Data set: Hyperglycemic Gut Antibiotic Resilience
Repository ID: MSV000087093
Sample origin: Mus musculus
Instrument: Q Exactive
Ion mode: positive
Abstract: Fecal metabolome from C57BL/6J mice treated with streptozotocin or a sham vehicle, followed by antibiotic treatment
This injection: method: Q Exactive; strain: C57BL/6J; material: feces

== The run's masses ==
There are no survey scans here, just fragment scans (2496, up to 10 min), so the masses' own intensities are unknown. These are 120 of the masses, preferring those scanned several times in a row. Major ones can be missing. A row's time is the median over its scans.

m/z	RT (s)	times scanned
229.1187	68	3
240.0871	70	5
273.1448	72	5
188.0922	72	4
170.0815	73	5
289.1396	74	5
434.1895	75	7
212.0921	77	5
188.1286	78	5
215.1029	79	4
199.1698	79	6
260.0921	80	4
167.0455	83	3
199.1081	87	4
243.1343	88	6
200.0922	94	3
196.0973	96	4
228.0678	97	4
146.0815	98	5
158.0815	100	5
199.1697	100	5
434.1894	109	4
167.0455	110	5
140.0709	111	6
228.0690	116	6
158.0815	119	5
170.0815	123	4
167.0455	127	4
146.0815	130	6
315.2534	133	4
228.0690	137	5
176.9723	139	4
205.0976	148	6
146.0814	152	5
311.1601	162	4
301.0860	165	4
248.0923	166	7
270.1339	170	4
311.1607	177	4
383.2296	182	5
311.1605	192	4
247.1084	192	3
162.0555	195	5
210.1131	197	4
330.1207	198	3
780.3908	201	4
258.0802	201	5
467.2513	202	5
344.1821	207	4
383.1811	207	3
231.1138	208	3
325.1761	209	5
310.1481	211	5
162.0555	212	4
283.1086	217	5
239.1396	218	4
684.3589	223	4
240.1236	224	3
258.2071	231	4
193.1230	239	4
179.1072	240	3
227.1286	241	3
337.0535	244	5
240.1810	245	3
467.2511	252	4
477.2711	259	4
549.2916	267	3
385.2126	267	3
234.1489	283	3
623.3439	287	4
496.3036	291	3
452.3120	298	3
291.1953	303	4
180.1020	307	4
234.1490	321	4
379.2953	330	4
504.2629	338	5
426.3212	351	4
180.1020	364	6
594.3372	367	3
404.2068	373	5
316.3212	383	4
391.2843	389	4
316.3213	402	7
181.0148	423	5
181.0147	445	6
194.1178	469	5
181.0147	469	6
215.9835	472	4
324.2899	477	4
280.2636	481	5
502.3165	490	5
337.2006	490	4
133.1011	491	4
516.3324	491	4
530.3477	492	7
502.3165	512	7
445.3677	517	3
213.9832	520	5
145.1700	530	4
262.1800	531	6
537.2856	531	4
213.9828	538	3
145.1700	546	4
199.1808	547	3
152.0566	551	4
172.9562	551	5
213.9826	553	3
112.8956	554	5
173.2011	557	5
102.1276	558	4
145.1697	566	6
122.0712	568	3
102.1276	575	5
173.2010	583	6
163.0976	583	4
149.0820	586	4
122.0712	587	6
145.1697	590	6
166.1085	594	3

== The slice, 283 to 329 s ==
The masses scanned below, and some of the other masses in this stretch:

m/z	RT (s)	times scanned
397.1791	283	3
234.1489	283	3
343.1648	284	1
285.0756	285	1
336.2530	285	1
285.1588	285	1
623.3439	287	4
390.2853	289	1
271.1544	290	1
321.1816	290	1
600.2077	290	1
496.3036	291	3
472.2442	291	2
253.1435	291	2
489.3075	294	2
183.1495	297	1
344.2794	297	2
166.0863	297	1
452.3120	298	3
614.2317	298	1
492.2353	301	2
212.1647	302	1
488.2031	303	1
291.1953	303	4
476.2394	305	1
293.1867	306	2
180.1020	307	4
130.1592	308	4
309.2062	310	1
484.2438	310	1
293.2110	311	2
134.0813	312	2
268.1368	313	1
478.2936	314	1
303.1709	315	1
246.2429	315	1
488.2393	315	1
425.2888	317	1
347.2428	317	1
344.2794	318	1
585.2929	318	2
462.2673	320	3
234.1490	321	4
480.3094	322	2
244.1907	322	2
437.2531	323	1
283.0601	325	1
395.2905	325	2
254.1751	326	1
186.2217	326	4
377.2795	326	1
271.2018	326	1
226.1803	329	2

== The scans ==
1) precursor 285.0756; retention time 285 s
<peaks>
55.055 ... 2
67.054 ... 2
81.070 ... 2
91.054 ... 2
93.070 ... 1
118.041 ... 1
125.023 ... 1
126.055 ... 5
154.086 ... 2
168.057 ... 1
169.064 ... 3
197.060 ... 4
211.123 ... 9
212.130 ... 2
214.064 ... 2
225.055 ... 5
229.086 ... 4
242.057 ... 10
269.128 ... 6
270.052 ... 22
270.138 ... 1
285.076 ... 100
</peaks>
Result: Ion C16H13O5+, likely [M+H]+ of C16H12O5; structure open. Estimated probability 0.90.
Annotated peaks:
285.076: precursor
270.052: C15H10O5+•
242.057: C14H10O4+•
229.086: C14H13O3+ (loss of C2O2)
225.055: C14H9O3+ (loss of C2H4O2)
197.060: C13H9O2+ (loss of C3H4O3)
169.064: C12H9O+
125.023: C6H5O3+
91.054: C7H7+
67.054: C5H7+
55.055: C4H7+

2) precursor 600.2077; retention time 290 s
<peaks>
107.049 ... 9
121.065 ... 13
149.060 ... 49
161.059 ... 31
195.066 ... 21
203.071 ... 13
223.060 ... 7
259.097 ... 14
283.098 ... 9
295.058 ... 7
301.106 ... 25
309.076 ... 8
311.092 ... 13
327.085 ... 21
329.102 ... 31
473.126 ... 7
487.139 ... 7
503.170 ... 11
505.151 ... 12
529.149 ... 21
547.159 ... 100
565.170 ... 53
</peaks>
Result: Ion C30H34NO12+, likely [M+NH4]+ of C30H30O12; structure open. Estimated probability 0.91.
Annotated peaks:
565.170: C30H29O11+ (loss of H2O + NH3)
547.159: C30H27O10+ (loss of 2 H2O + NH3)
529.149: C30H25O9+
505.151: C28H25O9+
503.170: C29H27O8+
487.139: C28H23O8+
329.102: C18H17O6+
327.085: C18H15O6+
311.092: C18H15O5+
309.076: C18H13O5+
301.106: C17H17O5+
295.058: C17H11O5+
283.098: C17H15O4+
259.097: C15H15O4+
223.060: C11H11O5+
203.071: C12H11O3+
195.066: C10H11O4+
161.059: C10H9O2+
149.060: C9H9O2+
121.065: C8H9O+
107.049: C7H7O+

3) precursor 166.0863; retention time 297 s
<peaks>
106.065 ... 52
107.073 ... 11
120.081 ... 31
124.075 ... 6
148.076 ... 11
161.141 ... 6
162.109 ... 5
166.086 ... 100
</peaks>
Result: Composition C9H12NO2+; not identified further. Estimated probability 1.00.
Annotated peaks:
166.086: precursor
148.076: C9H10NO+ (loss of H2O)
124.075: C7H10NO+ (loss of C2H2O)
120.081: C8H10N+ (loss of CH2O2)
107.073: C7H9N+•
106.065: C7H8N+ (loss of C2H4O2)

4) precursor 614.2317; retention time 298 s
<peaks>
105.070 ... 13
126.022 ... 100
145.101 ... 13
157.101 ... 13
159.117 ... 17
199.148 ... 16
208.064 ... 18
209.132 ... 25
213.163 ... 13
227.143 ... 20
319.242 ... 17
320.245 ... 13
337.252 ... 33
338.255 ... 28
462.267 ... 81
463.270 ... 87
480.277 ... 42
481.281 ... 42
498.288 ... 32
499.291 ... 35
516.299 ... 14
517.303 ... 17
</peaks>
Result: Low-mass fragments fit 159.117 C12H15+, 157.101 C12H13+, 145.101 C11H13+, 105.070 C8H9+. No formula scored well. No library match.

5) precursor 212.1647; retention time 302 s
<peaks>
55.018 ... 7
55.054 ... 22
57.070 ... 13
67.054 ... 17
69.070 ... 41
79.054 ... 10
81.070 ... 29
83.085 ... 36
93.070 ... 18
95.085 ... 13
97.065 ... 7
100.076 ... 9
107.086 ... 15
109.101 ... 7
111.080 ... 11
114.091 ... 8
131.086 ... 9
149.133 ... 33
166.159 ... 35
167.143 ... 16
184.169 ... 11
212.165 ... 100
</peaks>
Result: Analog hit: Dodecanedioic acid | O=C(O)CCCCCCCCCCC(=O)O | [M+H-H2O]+ | delta -0.9840 | +HN -O. 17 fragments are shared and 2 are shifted. That gives C12H22NO2+. The scaffold is a hypothesis.
Annotated peaks:
212.165: precursor
167.143: C11H19O+ (loss of CH3NO)
166.159: C11H20N+ (loss of CH2O2)
149.133: C11H17+ (loss of CH5NO2)
131.086: C10H11+
114.091: C6H12NO+ (loss of C6H10O)
111.080: C7H11O+
109.101: C8H13+
107.086: C8H11+
97.065: C6H9O+
95.085: C7H11+
93.070: C7H9+
83.085: C6H11+
81.070: C6H9+
79.054: C6H7+
69.070: C5H9+
67.054: C5H7+
57.070: C4H9+
55.054: C4H7+

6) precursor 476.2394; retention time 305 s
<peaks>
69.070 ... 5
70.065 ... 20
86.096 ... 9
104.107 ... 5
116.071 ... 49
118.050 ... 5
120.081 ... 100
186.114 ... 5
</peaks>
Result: Composition C24H34N3O7+; not identified further. Estimated probability 1.00. Class: Carboxylic acids and derivatives.
Annotated peaks:
186.114: C9H16NO3+
120.081: C8H10N+
118.050: C4H8NO3+
116.071: C5H10NO2+
104.107: C5H14NO+
86.096: C5H12N+
70.065: C4H8N+
69.070: C5H9+

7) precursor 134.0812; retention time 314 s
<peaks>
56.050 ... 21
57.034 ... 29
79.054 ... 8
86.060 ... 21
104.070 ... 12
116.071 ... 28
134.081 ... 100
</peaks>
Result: Ion C5H12NO3+, likely [M+H]+ of C5H11NO3; structure open. Estimated probability 0.95.
Annotated peaks:
134.081: precursor
116.071: C5H10NO2+ (loss of H2O)
104.070: C4H10NO2+ (loss of CH2O)
86.060: C4H8NO+ (loss of CH4O2)
57.034: C3H5O+ (loss of C2H7NO2)
56.050: C3H6N+ (loss of C2H6O3)
Ranked candidates for C5H11NO3 [M+H]+:
30% [4-(hydroxymethyl)-1,3-oxazolidin-4-yl]methanol, OCC1(CO)COCN1
5% 6-amino-1,3-dioxepan-5-ol, NC1COCOCC1O
65% none of these

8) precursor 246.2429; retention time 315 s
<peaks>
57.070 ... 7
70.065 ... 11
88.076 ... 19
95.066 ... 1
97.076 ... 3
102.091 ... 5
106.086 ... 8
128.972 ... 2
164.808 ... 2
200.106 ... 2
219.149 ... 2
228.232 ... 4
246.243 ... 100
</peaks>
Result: Composition C14H32NO2+; not identified further. Estimated probability 1.00.
Annotated peaks:
246.243: precursor
228.232: C14H30NO+ (loss of H2O)
57.070: C4H9+

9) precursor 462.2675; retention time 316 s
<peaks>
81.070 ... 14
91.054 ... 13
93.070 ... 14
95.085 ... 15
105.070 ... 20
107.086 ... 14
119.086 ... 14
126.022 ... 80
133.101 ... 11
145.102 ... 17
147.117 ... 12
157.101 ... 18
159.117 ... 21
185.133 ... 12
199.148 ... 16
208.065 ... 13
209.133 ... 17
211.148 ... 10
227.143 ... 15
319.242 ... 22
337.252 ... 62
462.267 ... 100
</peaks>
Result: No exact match. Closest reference: Taurocholic acid, CC(CCC(O)=NCCS(=O)(=O)O)C1CCC2C3C(O)CC4CC(O)CCC4(C)C3CC(O)C12C ([M+H-2H2O]+ 480.2778), shifted by -18.0106 (-H2O). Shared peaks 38, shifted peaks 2. That gives C26H40NO4S+. The scaffold is a hypothesis.
Annotated peaks:
462.267: precursor
337.252: C24H33O+
319.242: C24H31+
211.148: C16H19+
209.133: C16H17+
208.065: C7H14NO4S+
199.148: C15H19+
185.133: C14H17+
159.117: C12H15+
157.101: C12H13+
147.117: C11H15+
145.102: C11H13+
133.101: C10H13+
126.022: C2H8NO3S+
119.086: C9H11+
107.086: C8H11+
105.070: C8H9+
95.085: C7H11+
93.070: C7H9+
91.054: C7H7+
81.070: C6H9+

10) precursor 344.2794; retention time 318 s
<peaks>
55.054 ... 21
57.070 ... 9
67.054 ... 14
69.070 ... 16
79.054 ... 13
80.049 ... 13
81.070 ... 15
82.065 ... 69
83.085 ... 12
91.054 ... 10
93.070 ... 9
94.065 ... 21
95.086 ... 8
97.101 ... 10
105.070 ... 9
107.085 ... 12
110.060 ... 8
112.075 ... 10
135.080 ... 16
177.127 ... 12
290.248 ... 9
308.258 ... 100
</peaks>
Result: Composition C19H38NO4+; not identified further. Estimated probability 0.99.
Annotated peaks:
308.258: C19H34NO2+ (loss of 2 H2O)
290.248: C19H32NO+ (loss of 3 H2O)
177.127: C12H17O+
135.080: C9H11O+
112.075: C6H10NO+
110.060: C6H8NO+
107.085: C8H11+
105.070: C8H9+
97.101: C7H13+
95.086: C7H11+
94.065: C6H8N+
93.070: C7H9+
91.054: C7H7+
83.085: C6H11+
82.065: C5H8N+
81.070: C6H9+
80.049: C5H6N+
79.054: C6H7+
69.070: C5H9+
67.054: C5H7+
57.070: C4H9+
55.054: C4H7+

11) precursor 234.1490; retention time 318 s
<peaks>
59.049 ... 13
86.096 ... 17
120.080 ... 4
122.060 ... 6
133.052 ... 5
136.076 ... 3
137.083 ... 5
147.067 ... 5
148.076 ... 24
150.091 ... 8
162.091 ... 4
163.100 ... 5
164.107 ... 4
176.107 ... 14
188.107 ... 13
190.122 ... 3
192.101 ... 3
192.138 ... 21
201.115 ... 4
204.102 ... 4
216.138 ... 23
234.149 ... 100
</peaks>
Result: Composition C14H20NO2+; not identified further. Estimated probability 0.93.
Annotated peaks:
234.149: precursor
216.138: C14H18NO+ (loss of H2O)
204.102: C12H14NO2+ (loss of C2H6)
201.115: C13H15NO+•
192.138: C12H18NO+ (loss of C2H2O)
192.101: C11H14NO2+ (loss of C3H6)
190.122: C12H16NO+ (loss of C2H4O)
188.107: C12H14NO+ (loss of C2H6O)
176.107: C11H14NO+ (loss of C3H6O)
164.107: C10H14NO+ (loss of C4H6O)
163.100: C10H13NO+•
162.091: C10H12NO+ (loss of C4H8O)
150.091: C9H12NO+ (loss of C5H8O)
148.076: C9H10NO+ (loss of C5H10O)
147.067: C9H9NO+•
137.083: C8H11NO+•
136.076: C8H10NO+ (loss of C6H10O)
133.052: C8H7NO+•
122.060: C7H8NO+
120.080: C8H10N+
86.096: C5H12N+
59.049: C3H7O+

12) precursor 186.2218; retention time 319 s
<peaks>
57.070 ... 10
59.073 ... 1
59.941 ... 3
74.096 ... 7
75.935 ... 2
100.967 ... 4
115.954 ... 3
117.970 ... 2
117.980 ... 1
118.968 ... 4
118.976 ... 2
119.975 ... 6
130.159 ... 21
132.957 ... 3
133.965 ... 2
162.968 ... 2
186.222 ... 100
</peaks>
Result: Composition C12H28N+; not identified further. Estimated probability 1.00.
Annotated peaks:
186.222: precursor
130.159: C8H20N+ (loss of C4H8)
74.096: C4H12N+
57.070: C4H9+

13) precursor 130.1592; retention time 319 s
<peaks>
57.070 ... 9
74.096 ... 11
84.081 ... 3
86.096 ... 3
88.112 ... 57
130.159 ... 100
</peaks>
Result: Composition C8H20N+; not identified further. Estimated probability 1.00. Class: Organonitrogen compounds. Possibly formed in the source.
Annotated peaks:
130.159: precursor
88.112: C5H14N+ (loss of C3H6)
86.096: C5H12N+ (loss of C3H8)
74.096: C4H12N+ (loss of C4H8)
57.070: C4H9+ (loss of C4H11N)

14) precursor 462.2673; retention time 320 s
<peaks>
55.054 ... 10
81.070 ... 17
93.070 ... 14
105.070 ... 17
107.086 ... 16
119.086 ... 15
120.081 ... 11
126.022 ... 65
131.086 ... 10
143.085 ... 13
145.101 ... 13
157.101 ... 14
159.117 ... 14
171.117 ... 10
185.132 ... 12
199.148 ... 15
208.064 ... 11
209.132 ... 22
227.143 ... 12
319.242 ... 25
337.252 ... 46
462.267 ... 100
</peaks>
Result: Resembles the [M+H-2H2O]+ spectrum of Taurocholic acid (CC(CCC(O)=NCCS(=O)(=O)O)C1CCC2C3C(O)CC4CC(O)CCC4(C)C3CC(O)C12C, m/z 480.2778); the precursor differs by -H2O. (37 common, 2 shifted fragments) That gives C26H40NO4S+. Treat the relationship as a lead only.
Annotated peaks:
462.267: precursor
337.252: C24H33O+
319.242: C24H31+
209.132: C16H17+
208.064: C7H14NO4S+
199.148: C15H19+
185.132: C14H17+
171.117: C13H15+
159.117: C12H15+
157.101: C12H13+
145.101: C11H13+
143.085: C11H11+
131.086: C10H11+
126.022: C2H8NO3S+
119.086: C9H11+
107.086: C8H11+
105.070: C8H9+
93.070: C7H9+
81.070: C6H9+
55.054: C4H7+

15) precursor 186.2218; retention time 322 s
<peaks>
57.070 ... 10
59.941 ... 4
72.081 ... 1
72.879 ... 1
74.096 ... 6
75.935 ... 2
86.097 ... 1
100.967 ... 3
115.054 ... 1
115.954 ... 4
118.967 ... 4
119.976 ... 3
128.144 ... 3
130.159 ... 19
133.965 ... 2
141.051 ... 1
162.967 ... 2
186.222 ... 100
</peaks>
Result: Composition C12H28N+; not identified further. Estimated probability 1.00. Class: Organonitrogen compounds.
Annotated peaks:
186.222: precursor
130.159: C8H20N+ (loss of C4H8)
128.144: C8H18N+ (loss of C4H10)
86.097: C5H12N+
74.096: C4H12N+
72.081: C4H10N+
57.070: C4H9+

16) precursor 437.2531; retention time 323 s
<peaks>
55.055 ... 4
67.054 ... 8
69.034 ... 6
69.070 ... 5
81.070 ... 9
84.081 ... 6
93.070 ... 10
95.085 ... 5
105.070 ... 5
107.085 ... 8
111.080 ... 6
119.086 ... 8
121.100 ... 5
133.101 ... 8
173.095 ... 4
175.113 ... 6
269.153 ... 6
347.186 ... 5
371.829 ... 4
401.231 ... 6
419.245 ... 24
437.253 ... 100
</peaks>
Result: Formula C24H36O7 ([M+H]+), rings plus double bonds: 7. No structure assigned.
Annotated peaks:
437.253: precursor
419.245: C24H35O6+ (loss of H2O)
401.231: C24H33O5+ (loss of 2 H2O)
347.186: C20H27O5+ (loss of C4H10O2)
175.113: C12H15O+
173.095: C12H13O+
133.101: C10H13+
121.100: C9H13+
119.086: C9H11+
111.080: C7H11O+
107.085: C8H11+
105.070: C8H9+
95.085: C7H11+
93.070: C7H9+
81.070: C6H9+
69.070: C5H9+
69.034: C4H5O+
67.054: C5H7+
55.055: C4H7+

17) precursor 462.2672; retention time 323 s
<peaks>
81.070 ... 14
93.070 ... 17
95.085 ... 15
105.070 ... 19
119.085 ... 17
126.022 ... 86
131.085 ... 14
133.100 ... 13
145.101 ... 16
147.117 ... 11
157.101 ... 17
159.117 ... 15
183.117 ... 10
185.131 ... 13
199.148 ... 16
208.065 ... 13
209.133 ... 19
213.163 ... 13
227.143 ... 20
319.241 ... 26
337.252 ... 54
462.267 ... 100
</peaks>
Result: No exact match. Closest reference: Taurocholic acid, CC(CCC(O)=NCCS(=O)(=O)O)C1CCC2C3C(O)CC4CC(O)CCC4(C)C3CC(O)C12C ([M+H-2H2O]+ 480.2778), shifted by -18.0106 (-H2O). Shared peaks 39, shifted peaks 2. That gives C26H40NO4S+. Treat the relationship as a lead only.
Annotated peaks:
462.267: precursor
337.252: C24H33O+
319.241: C24H31+
213.163: C16H21+
209.133: C16H17+
208.065: C7H14NO4S+
199.148: C15H19+
185.131: C14H17+
183.117: C14H15+
159.117: C12H15+
157.101: C12H13+
147.117: C11H15+
145.101: C11H13+
133.100: C10H13+
131.085: C10H11+
126.022: C2H8NO3S+
119.085: C9H11+
105.070: C8H9+
95.085: C7H11+
93.070: C7H9+
81.070: C6H9+

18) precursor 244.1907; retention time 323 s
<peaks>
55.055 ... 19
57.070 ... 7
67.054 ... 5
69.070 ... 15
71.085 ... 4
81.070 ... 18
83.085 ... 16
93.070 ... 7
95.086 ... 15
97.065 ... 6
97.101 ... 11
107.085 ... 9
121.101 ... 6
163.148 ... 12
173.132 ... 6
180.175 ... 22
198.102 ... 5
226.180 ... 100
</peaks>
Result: Ion C13H26NO3+, likely [M+H]+ of C13H25NO3; structure open. Estimated probability 0.95.
Annotated peaks:
226.180: C13H24NO2+ (loss of H2O)
180.175: C12H22N+ (loss of CH2O2 + H2O)
173.132: C13H17+
163.148: C12H19+
121.101: C9H13+
107.085: C8H11+
97.101: C7H13+
97.065: C6H9O+
95.086: C7H11+
93.070: C7H9+
83.085: C6H11+
81.070: C6H9+
71.085: C5H11+
69.070: C5H9+
67.054: C5H7+
57.070: C4H9+
55.055: C4H7+
Ranked candidates for C13H25NO3 [M+H]+:
21% 13-amino-13-oxotridecanoic acid, NC(=O)CCCCCCCCCCCC(=O)O (in silico)
79% none of these

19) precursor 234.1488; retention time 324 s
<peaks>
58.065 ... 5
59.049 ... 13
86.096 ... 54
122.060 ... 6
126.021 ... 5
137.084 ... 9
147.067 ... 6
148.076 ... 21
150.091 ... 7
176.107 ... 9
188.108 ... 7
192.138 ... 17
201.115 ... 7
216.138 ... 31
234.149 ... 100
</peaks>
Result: Composition C14H20NO2+; not identified further. Estimated probability 0.93.
Annotated peaks:
234.149: precursor
216.138: C14H18NO+ (loss of H2O)
201.115: C13H15NO+•
192.138: C12H18NO+ (loss of C2H2O)
188.108: C12H14NO+ (loss of C2H6O)
176.107: C11H14NO+ (loss of C3H6O)
150.091: C9H12NO+ (loss of C5H8O)
148.076: C9H10NO+ (loss of C5H10O)
147.067: C9H9NO+•
137.084: C8H11NO+•
122.060: C7H8NO+
86.096: C5H12N+
59.049: C3H7O+
58.065: C3H8N+

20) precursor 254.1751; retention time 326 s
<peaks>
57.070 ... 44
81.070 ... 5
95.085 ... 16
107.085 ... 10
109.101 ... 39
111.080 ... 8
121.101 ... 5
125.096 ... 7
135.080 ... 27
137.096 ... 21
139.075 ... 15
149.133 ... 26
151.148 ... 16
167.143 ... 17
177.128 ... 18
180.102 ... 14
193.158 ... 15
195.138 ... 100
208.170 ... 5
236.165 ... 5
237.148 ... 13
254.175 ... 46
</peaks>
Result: Composition C14H24NO3+; not identified further. Estimated probability 0.96.
Annotated peaks:
254.175: precursor
237.148: C14H21O3+ (loss of NH3)
236.165: C14H22NO2+ (loss of H2O)
208.170: C13H22NO+ (loss of CH2O2)
195.138: C12H19O2+ (loss of C2H5NO)
193.158: C13H21O+ (loss of CH3NO2)
180.102: C10H14NO2+ (loss of C4H10O)
177.128: C12H17O+ (loss of C2H7NO2)
167.143: C11H19O+ (loss of C3H5NO2)
151.148: C11H19+
149.133: C11H17+
139.075: C8H11O2+
137.096: C9H13O+
135.080: C9H11O+
125.096: C8H13O+
121.101: C9H13+
111.080: C7H11O+
109.101: C8H13+
107.085: C8H11+
95.085: C7H11+
81.070: C6H9+
57.070: C4H9+

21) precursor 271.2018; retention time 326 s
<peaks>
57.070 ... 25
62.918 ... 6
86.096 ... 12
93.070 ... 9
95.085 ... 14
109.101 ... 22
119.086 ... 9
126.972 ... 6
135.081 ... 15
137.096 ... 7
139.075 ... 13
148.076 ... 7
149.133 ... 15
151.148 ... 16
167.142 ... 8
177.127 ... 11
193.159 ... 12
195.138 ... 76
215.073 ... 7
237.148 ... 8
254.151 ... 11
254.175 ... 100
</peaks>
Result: Ion C14H27N2O3+, likely [M+NH4]+ of C14H23NO3; structure open. Estimated probability 0.72.
Annotated peaks:
254.175: C14H24NO3+ (loss of NH3)
195.138: C12H19O2+ (loss of C2H8N2O)
193.159: C13H21O+ (loss of CH6N2O2)
177.127: C12H17O+
167.142: C11H19O+
151.148: C11H19+
149.133: C11H17+
148.076: C9H10NO+
139.075: C8H11O2+
137.096: C9H13O+
135.081: C9H11O+
119.086: C9H11+
109.101: C8H13+
95.085: C7H11+
93.070: C7H9+
86.096: C5H12N+
57.070: C4H9+

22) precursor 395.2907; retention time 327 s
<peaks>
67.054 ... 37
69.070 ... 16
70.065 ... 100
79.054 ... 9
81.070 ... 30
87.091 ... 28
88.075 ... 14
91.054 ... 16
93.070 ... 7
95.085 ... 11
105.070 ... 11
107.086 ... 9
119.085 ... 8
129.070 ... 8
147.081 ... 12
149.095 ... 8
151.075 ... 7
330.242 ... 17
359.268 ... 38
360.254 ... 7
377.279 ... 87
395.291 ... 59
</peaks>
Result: Composition C22H39N2O4+; not identified further. Estimated probability 0.97.
Annotated peaks:
395.291: precursor
377.279: C22H37N2O3+ (loss of H2O)
360.254: C22H34NO3+ (loss of H2O + NH3)
359.268: C22H35N2O2+ (loss of 2 H2O)
330.242: C21H32NO2+
151.075: C9H11O2+
147.081: C10H11O+
129.070: C10H9+
119.085: C9H11+
107.086: C8H11+
105.070: C8H9+
95.085: C7H11+
93.070: C7H9+
91.054: C7H7+
88.075: C4H10NO+
87.091: C4H11N2+
81.070: C6H9+
79.054: C6H7+
70.065: C4H8N+
69.070: C5H9+
67.054: C5H7+

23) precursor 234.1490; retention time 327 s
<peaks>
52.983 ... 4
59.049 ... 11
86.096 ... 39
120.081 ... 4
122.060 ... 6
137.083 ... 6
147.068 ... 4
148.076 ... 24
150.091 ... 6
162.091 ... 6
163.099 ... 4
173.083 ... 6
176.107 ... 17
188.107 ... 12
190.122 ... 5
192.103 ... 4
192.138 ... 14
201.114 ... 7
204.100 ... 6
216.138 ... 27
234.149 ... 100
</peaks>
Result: Composition C14H20NO2+; not identified further. Estimated probability 0.93.
Annotated peaks:
234.149: precursor
216.138: C14H18NO+ (loss of H2O)
201.114: C13H15NO+•
192.138: C12H18NO+ (loss of C2H2O)
190.122: C12H16NO+ (loss of C2H4O)
188.107: C12H14NO+ (loss of C2H6O)
176.107: C11H14NO+ (loss of C3H6O)
173.083: C11H11NO+•
163.099: C10H13NO+•
162.091: C10H12NO+ (loss of C4H8O)
150.091: C9H12NO+ (loss of C5H8O)
148.076: C9H10NO+ (loss of C5H10O)
147.068: C9H9NO+•
137.083: C8H11NO+•
122.060: C7H8NO+
120.081: C8H10N+
86.096: C5H12N+
59.049: C3H7O+

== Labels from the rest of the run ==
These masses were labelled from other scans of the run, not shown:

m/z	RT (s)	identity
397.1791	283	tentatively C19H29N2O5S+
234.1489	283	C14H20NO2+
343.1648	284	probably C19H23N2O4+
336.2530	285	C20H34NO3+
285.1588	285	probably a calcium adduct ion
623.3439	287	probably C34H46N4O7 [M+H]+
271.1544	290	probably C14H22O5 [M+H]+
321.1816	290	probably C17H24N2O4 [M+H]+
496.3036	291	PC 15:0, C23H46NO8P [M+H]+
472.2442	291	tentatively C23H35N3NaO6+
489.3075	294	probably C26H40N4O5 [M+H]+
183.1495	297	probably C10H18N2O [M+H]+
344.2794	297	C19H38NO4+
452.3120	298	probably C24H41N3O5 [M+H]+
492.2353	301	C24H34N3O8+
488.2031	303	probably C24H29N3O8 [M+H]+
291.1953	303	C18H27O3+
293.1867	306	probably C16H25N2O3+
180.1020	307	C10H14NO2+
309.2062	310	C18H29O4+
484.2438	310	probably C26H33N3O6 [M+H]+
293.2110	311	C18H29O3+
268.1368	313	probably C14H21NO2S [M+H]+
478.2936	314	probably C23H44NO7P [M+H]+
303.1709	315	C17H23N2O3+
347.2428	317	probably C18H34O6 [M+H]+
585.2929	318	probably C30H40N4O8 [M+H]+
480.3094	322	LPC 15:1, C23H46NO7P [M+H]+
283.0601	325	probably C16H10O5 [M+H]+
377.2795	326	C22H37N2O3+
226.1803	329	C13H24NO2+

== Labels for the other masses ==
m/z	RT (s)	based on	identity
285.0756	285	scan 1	probably C16H12O5 [M+H]+
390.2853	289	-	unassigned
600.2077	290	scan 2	probably C30H30O12 [M+NH4]+
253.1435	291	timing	probably [M+H-H2O]+ of the molecule that gives 271.1544 (C14H22O5)
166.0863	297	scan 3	C9H12NO2+
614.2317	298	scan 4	unassigned
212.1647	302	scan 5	C12H22NO2+
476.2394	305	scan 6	C24H34N3O7+
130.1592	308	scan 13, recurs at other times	C8H20N+ (perhaps background, or a peak's tail)
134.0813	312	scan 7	probably C5H11NO3 [M+H]+
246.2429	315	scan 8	C14H32NO2+
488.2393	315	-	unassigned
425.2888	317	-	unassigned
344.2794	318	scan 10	C19H38NO4+
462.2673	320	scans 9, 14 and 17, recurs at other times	C26H40NO4S+ (perhaps background, or a peak's tail)
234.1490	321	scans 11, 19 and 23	C14H20NO2+
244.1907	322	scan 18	probably C13H25NO3 [M+H]+
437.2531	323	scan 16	probably C24H36O7 [M+H]+
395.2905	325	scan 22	C22H39N2O4+
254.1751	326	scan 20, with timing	probably [M+H]+ of the molecule that gives 271.2018 (C14H23NO3)
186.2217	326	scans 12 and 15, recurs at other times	C12H28N+ (perhaps background, or a peak's tail)
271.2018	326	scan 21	probably C14H23NO3 [M+NH4]+

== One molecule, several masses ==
- At 290 s, 2 masses probably come from one molecule, C14H22O5: 271.1544 [M+H]+ and 253.1435 [M+H-H2O]+.
- At 326 s, 2 masses probably come from one molecule, C14H23NO3: 271.2018 [M+NH4]+ and 254.1751 [M+H]+.